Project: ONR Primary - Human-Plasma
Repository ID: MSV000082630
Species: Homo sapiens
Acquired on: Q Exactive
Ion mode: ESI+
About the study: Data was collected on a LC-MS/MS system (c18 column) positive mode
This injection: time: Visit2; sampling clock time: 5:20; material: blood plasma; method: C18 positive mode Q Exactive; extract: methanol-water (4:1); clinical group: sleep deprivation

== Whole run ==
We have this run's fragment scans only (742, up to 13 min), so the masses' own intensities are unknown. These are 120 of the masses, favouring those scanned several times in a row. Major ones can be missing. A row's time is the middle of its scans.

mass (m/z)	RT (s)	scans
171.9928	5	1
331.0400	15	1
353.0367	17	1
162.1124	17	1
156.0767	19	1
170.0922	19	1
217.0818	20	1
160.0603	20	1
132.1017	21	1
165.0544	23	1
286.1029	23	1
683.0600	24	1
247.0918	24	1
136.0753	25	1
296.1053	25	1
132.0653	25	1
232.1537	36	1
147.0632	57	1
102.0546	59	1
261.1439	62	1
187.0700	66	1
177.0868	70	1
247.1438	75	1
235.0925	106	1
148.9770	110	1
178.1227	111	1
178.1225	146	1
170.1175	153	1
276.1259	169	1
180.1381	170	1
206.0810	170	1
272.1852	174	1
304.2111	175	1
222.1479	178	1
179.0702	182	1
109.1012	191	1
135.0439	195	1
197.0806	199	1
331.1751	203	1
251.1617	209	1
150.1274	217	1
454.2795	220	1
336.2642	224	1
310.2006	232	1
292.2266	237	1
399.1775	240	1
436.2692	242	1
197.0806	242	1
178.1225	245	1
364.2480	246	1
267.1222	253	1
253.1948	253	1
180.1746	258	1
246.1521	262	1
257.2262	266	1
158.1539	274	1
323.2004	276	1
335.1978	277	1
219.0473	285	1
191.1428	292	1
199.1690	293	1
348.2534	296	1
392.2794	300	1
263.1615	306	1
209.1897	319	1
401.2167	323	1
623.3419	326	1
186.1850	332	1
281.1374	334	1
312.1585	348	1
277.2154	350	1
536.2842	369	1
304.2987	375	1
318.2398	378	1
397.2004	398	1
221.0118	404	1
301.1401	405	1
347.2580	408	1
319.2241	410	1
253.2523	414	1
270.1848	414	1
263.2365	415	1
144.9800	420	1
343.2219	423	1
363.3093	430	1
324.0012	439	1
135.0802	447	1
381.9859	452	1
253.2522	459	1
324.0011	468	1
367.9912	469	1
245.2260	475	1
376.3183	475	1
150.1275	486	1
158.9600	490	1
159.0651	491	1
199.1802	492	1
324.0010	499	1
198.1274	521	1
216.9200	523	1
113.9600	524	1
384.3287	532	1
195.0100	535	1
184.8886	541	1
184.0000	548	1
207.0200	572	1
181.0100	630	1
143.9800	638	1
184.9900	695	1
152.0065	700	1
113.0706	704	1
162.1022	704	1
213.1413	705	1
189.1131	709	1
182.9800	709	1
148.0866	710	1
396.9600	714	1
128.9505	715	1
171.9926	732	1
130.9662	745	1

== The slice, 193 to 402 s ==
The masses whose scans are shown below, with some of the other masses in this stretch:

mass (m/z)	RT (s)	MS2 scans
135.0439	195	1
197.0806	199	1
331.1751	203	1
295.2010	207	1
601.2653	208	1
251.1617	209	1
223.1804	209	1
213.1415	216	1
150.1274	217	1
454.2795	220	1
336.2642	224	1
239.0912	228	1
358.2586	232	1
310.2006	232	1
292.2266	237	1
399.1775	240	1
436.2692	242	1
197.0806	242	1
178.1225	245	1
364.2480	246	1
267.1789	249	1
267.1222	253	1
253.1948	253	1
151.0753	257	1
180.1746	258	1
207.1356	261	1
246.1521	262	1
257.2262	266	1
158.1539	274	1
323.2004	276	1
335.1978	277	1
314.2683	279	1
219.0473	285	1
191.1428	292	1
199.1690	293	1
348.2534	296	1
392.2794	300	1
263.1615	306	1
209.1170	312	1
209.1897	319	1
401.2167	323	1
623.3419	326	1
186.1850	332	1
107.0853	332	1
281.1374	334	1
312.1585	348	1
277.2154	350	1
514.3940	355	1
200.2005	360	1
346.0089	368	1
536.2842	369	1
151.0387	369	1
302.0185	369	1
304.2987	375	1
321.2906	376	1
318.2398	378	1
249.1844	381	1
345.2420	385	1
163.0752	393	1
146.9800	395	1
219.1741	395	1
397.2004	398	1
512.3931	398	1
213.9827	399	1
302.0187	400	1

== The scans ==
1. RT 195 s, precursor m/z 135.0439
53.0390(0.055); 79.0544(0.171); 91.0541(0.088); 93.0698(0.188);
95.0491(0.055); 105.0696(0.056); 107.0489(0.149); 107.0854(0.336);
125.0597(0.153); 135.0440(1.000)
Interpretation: Ion formula C8H7O2+; adduct and structure open.

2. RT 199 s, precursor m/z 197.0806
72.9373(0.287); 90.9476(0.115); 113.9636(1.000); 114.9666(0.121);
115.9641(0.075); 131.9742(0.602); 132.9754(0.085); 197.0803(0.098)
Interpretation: Likely formula C10H12O4 ([M+H]+, ion C10H13O4+). Much of the strong signal is not assigned to this ion.

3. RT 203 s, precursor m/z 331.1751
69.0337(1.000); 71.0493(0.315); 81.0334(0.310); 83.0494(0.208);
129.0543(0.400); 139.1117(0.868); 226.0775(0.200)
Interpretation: Ion formula probably C16H27O7+. A better scan would help confirm this. (p = 0.73).
Fragment ions:
- 139.1117 C9H15O+ loss of C7H12O6
- 129.0543 C6H9O3+
- 83.0494 C5H7O+
- 81.0334 C5H5O+
- 71.0493 C4H7O+
- 69.0337 C4H5O+

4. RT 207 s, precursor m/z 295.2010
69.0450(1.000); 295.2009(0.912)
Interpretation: Ion formula probably C16H27N2O3+. (p = 0.59).
Fragment ions:
- 295.2009 C16H27N2O3+ (precursor)
- 69.0450 C3H5N2+

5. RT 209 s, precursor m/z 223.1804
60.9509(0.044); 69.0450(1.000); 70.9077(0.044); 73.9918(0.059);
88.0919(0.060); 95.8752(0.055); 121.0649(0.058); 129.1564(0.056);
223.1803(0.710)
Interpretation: Likely formula C13H22N2O ([M+H]+, ion C13H23N2O+). (p = 0.81).
Fragment ions:
- 223.1803 C13H23N2O+ (precursor)
- 121.0649 C8H9O+ loss of C5H14N2
- 69.0450 C3H5N2+ loss of C10H18O

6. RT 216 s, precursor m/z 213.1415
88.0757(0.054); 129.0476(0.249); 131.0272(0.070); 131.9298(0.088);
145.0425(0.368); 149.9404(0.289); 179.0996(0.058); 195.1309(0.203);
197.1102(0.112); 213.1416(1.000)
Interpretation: Losses from the precursor: H2O to 195.1309. No confident formula. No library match.

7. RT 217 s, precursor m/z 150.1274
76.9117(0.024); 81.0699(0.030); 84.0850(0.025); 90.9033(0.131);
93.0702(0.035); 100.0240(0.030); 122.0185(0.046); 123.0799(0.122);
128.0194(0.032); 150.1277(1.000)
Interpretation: Ion formula probably C10H16N+. A better scan would help confirm this.

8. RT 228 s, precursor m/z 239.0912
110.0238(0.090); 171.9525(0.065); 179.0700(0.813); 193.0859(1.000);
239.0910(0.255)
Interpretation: Likely formula C12H14O5 ([M+H]+, ion C12H15O5+). (p = 0.84).
Fragment ions:
- 239.0910 C12H15O5+ (precursor)
- 193.0859 C11H13O3+ loss of CH2O2
- 179.0700 C10H11O3+ loss of C2H4O2
Ranked candidates for C12H14O5 [M+H]+:
- 3-(4-methoxyphenyl)pentanedioic acid, COc1ccc(C(CC(=O)O)CC(=O)O)cc1 0.35
- 3-carboxy-4-methyl-5-propylene-2-furanpropanoic acid, CC=Cc1oc(CCC(=O)O)c(C(=O)O)c1C 0.15
- 3,4-dimethyl-5-carboxyethyl-2-furanacrylic acid, Cc1c(C=CC(=O)O)oc(CCC(=O)O)c1C 0.11
- COc1cc2c(cc1CCC(=O)O)OCCO2 0.07
- COc1cc(CCC(=O)O)cc2c1OCCO2 0.06
- none of these 0.26

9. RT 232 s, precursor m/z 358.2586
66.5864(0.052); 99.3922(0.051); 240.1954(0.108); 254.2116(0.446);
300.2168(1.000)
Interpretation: Ion formula probably C19H36NO5+. (p = 0.88).
Fragment ions:
- 300.2168 C16H30NO4+ loss of C3H6O
- 254.2116 C15H28NO2+ loss of C4H8O3
- 240.1954 C14H26NO2+ loss of C5H10O3

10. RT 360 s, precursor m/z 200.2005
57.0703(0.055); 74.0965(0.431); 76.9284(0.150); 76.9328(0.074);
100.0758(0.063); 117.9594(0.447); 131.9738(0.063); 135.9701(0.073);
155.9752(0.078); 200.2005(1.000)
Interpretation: Ion formula probably C12H26NO+. A better scan would help confirm this.

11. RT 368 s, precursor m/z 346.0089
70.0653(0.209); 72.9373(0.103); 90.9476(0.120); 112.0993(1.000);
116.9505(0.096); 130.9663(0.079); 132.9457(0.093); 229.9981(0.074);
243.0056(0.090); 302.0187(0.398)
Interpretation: Probably not a sample metabolite as such: iron adduct ion, FeC10H14N2O8+. (p = 0.67)

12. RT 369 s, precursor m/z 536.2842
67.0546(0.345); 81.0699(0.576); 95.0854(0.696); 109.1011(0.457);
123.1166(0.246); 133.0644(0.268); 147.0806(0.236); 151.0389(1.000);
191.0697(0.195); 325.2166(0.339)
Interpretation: Likely formula C28H38O9 ([M+NH4]+, ion C28H42NO9+). (p = 0.84).
Fragment ions:
- 325.2166 C22H29O2+
- 191.0697 C11H11O3+
- 151.0389 C8H7O3+
- 147.0806 C10H11O+
- 133.0644 C9H9O+
- 123.1166 C9H15+
- 109.1011 C8H13+
- 95.0854 C7H11+
- 81.0699 C6H9+
- 67.0546 C5H7+

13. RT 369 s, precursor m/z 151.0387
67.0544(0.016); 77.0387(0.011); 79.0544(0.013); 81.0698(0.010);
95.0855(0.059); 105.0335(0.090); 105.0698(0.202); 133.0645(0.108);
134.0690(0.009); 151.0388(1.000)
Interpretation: Ion formula probably C8H7O3+. This spectrum alone may not be enough to confirm it.

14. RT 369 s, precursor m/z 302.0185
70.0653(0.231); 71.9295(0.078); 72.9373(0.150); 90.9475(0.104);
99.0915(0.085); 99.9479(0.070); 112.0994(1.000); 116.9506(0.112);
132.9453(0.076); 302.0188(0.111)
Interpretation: Low-mass fragments fit 99.0915 C5H11N2+, 70.0653 C4H8N+. Often a marker: 70.0653 (proline immonium); isomers are possible. No confident formula. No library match.

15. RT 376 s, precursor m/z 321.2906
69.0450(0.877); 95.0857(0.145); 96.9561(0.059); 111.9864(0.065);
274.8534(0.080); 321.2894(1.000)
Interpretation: Ion formula probably C20H37N2O+. (p = 0.71).
Fragment ions:
- 321.2894 C20H37N2O+ (precursor)
- 95.0857 C7H11+
- 69.0450 C3H5N2+

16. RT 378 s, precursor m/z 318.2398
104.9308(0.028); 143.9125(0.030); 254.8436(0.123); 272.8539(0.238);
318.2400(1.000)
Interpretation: Ion formula C18H33NNaO2+; adduct and structure open. Another ion of the same compound would help confirm this.

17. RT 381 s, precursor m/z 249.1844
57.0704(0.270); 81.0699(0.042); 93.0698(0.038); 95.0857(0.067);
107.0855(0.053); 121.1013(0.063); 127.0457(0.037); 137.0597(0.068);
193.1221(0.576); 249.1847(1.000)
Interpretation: Tentatively 3',5'-Bis(tert-butyl)-4'-hydroxyacetophenone, CC(=O)c1cc(C(C)(C)C)c(O)c(C(C)(C)C)c1 (C16H24O2, [M+H]+). (p = 0.62).
Fragment ions:
- 249.1847 C16H25O2+ (precursor)
- 193.1221 C12H17O2+ loss of C4H8
- 137.0597 C8H9O2+ loss of C8H16
- 121.1013 C9H13+ loss of C7H12O2
- 107.0855 C8H11+ loss of C8H14O2
- 95.0857 C7H11+ loss of C9H14O2
- 93.0698 C7H9+ loss of C9H16O2
- 81.0699 C6H9+ loss of C10H16O2
- 57.0704 C4H9+ loss of C12H16O2
Ranked candidates for C16H24O2 [M+H]+:
- 3',5'-Bis(tert-butyl)-4'-hydroxyacetophenone, CC(=O)c1cc(C(C)(C)C)c(O)c(C(C)(C)C)c1 0.62
- none of these 0.38

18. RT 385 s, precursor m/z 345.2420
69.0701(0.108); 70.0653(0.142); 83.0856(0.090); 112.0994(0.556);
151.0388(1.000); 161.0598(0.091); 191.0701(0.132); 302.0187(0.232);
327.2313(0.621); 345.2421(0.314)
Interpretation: Losses from the precursor: H2O to 327.2313. Low-mass fragments fit 83.0856 C6H11+, 70.0653 C4H8N+, 69.0701 C5H9+. No confident formula. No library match.

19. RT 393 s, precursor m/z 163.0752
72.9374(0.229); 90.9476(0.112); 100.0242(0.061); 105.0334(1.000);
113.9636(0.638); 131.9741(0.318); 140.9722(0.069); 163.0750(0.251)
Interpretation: Ion formula C10H11O2+; adduct and structure open. Much of the strong signal is not assigned to this ion.

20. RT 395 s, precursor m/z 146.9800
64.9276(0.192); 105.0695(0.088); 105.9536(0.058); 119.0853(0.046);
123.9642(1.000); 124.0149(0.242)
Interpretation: Reads as inorganic or metal-containing ion. A better scan would help confirm this. (p = 0.78)

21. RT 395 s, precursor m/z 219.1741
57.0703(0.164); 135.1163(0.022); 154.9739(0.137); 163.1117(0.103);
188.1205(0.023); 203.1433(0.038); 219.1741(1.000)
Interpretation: Likely formula C15H22O ([M+H]+, ion C15H23O+). (p = 0.89).
Fragment ions:
- 219.1741 C15H23O+ (precursor)
- 203.1433 C14H19O+ loss of CH4
- 163.1117 C11H15O+ loss of C4H8
- 135.1163 C10H15+ loss of C5H8O
- 57.0703 C4H9+ loss of C11H14O
Ranked candidates:
- 3,5-Di-tert-butylbenzaldehyde, CC(C)(C)c1cc(C=O)cc(C(C)(C)C)c1 as [M+H]+ 0.35
- 3,5-Di-tert-butyl-4-hydroxybenzyl alcohol, CC(C)(C)c1cc(CO)cc(C(C)(C)C)c1O as [M+H-H2O]+ 0.08
- none of these 0.57

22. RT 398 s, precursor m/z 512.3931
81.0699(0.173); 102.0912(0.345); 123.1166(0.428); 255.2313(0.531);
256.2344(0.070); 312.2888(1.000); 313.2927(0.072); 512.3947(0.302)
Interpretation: Likely formula C29H53NO6 ([M+H]+, ion C29H54NO6+). (p = 0.77).
Fragment ions:
- 512.3947 C29H54NO6+ (precursor)
- 312.2888 C19H38NO2+
- 255.2313 C16H31O2+
- 123.1166 C9H15+
- 102.0912 C5H12NO+
- 81.0699 C6H9+
Ranked candidates for C29H53NO6 [M+H]+:
- CCCCCCCCCCCCCC(=O)OCCN1C(C)(C)CC(OC(=O)CCC(=O)O)CC1(C)C (in silico) 0.17
- none of these 0.83

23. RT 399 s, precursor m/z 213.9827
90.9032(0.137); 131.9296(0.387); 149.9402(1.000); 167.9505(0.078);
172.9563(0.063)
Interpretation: Reads as inorganic or metal-containing ion. (p = 0.80)

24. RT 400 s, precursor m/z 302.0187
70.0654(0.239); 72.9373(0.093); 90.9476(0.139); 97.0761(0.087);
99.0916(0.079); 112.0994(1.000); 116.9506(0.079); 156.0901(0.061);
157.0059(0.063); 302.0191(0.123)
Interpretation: Low-mass fragments fit 99.0916 C5H11N2+, 97.0761 C5H9N2+, 70.0654 C4H8N+. Often a marker: 70.0654 (proline immonium); isomers are possible. No confident formula. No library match.

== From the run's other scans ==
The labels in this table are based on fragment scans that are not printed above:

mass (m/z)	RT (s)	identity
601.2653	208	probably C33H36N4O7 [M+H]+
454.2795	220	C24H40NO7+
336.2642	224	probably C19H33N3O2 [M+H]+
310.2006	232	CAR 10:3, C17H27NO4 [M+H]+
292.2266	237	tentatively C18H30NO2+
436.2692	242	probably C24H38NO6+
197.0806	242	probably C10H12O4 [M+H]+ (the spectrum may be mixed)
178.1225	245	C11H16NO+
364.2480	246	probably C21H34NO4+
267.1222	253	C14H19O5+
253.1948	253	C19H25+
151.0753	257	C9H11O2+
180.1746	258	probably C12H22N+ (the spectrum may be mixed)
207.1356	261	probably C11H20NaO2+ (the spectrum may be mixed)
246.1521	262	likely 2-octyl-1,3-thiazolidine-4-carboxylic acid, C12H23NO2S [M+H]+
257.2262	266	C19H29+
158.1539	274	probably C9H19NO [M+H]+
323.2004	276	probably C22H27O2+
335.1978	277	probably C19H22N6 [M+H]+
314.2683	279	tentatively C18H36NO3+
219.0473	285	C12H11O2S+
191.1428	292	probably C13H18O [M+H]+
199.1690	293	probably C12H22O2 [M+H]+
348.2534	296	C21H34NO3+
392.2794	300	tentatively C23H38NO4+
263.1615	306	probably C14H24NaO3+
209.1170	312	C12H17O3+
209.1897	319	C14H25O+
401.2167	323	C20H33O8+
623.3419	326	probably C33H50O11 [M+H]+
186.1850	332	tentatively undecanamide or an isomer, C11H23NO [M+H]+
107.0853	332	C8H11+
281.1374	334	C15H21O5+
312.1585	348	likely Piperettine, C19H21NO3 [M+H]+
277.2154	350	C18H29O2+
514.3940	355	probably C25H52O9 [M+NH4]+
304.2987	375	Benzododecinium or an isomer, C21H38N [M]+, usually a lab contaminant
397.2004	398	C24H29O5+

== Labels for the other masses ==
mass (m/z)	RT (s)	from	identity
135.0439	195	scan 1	probably C8H7O2+
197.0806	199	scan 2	probably C10H12O4 [M+H]+ (the spectrum may be mixed)
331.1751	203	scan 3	tentatively C16H27O7+
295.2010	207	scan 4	tentatively C16H27N2O3+
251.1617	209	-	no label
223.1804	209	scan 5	probably C13H22N2O [M+H]+
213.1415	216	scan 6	no label
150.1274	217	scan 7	tentatively C10H16N+
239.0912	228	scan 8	probably C12H14O5 [M+H]+
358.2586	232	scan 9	tentatively C19H36NO5+
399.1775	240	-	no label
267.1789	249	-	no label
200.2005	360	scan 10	tentatively C12H26NO+
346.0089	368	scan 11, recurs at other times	probably an iron adduct ion (perhaps background, or a peak's tail)
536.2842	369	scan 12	probably C28H38O9 [M+NH4]+
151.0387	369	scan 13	tentatively C8H7O3+
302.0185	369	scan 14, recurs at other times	no label (perhaps background, or a peak's tail)
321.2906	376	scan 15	tentatively C20H37N2O+
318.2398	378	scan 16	probably C18H33NNaO2+
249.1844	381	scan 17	tentatively 3',5'-Bis(tert-butyl)-4'-hydroxyacetophenone, C16H24O2 [M+H]+, usually a lab contaminant
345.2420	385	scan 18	no label
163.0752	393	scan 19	probably C10H11O2+ (the spectrum may be mixed)
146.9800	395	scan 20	probably an inorganic or metal-containing ion
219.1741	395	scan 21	probably C15H22O [M+H]+
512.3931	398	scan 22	probably C29H53NO6 [M+H]+
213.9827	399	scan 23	probably an inorganic or metal-containing ion
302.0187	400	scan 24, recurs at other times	no label (perhaps background, or a peak's tail)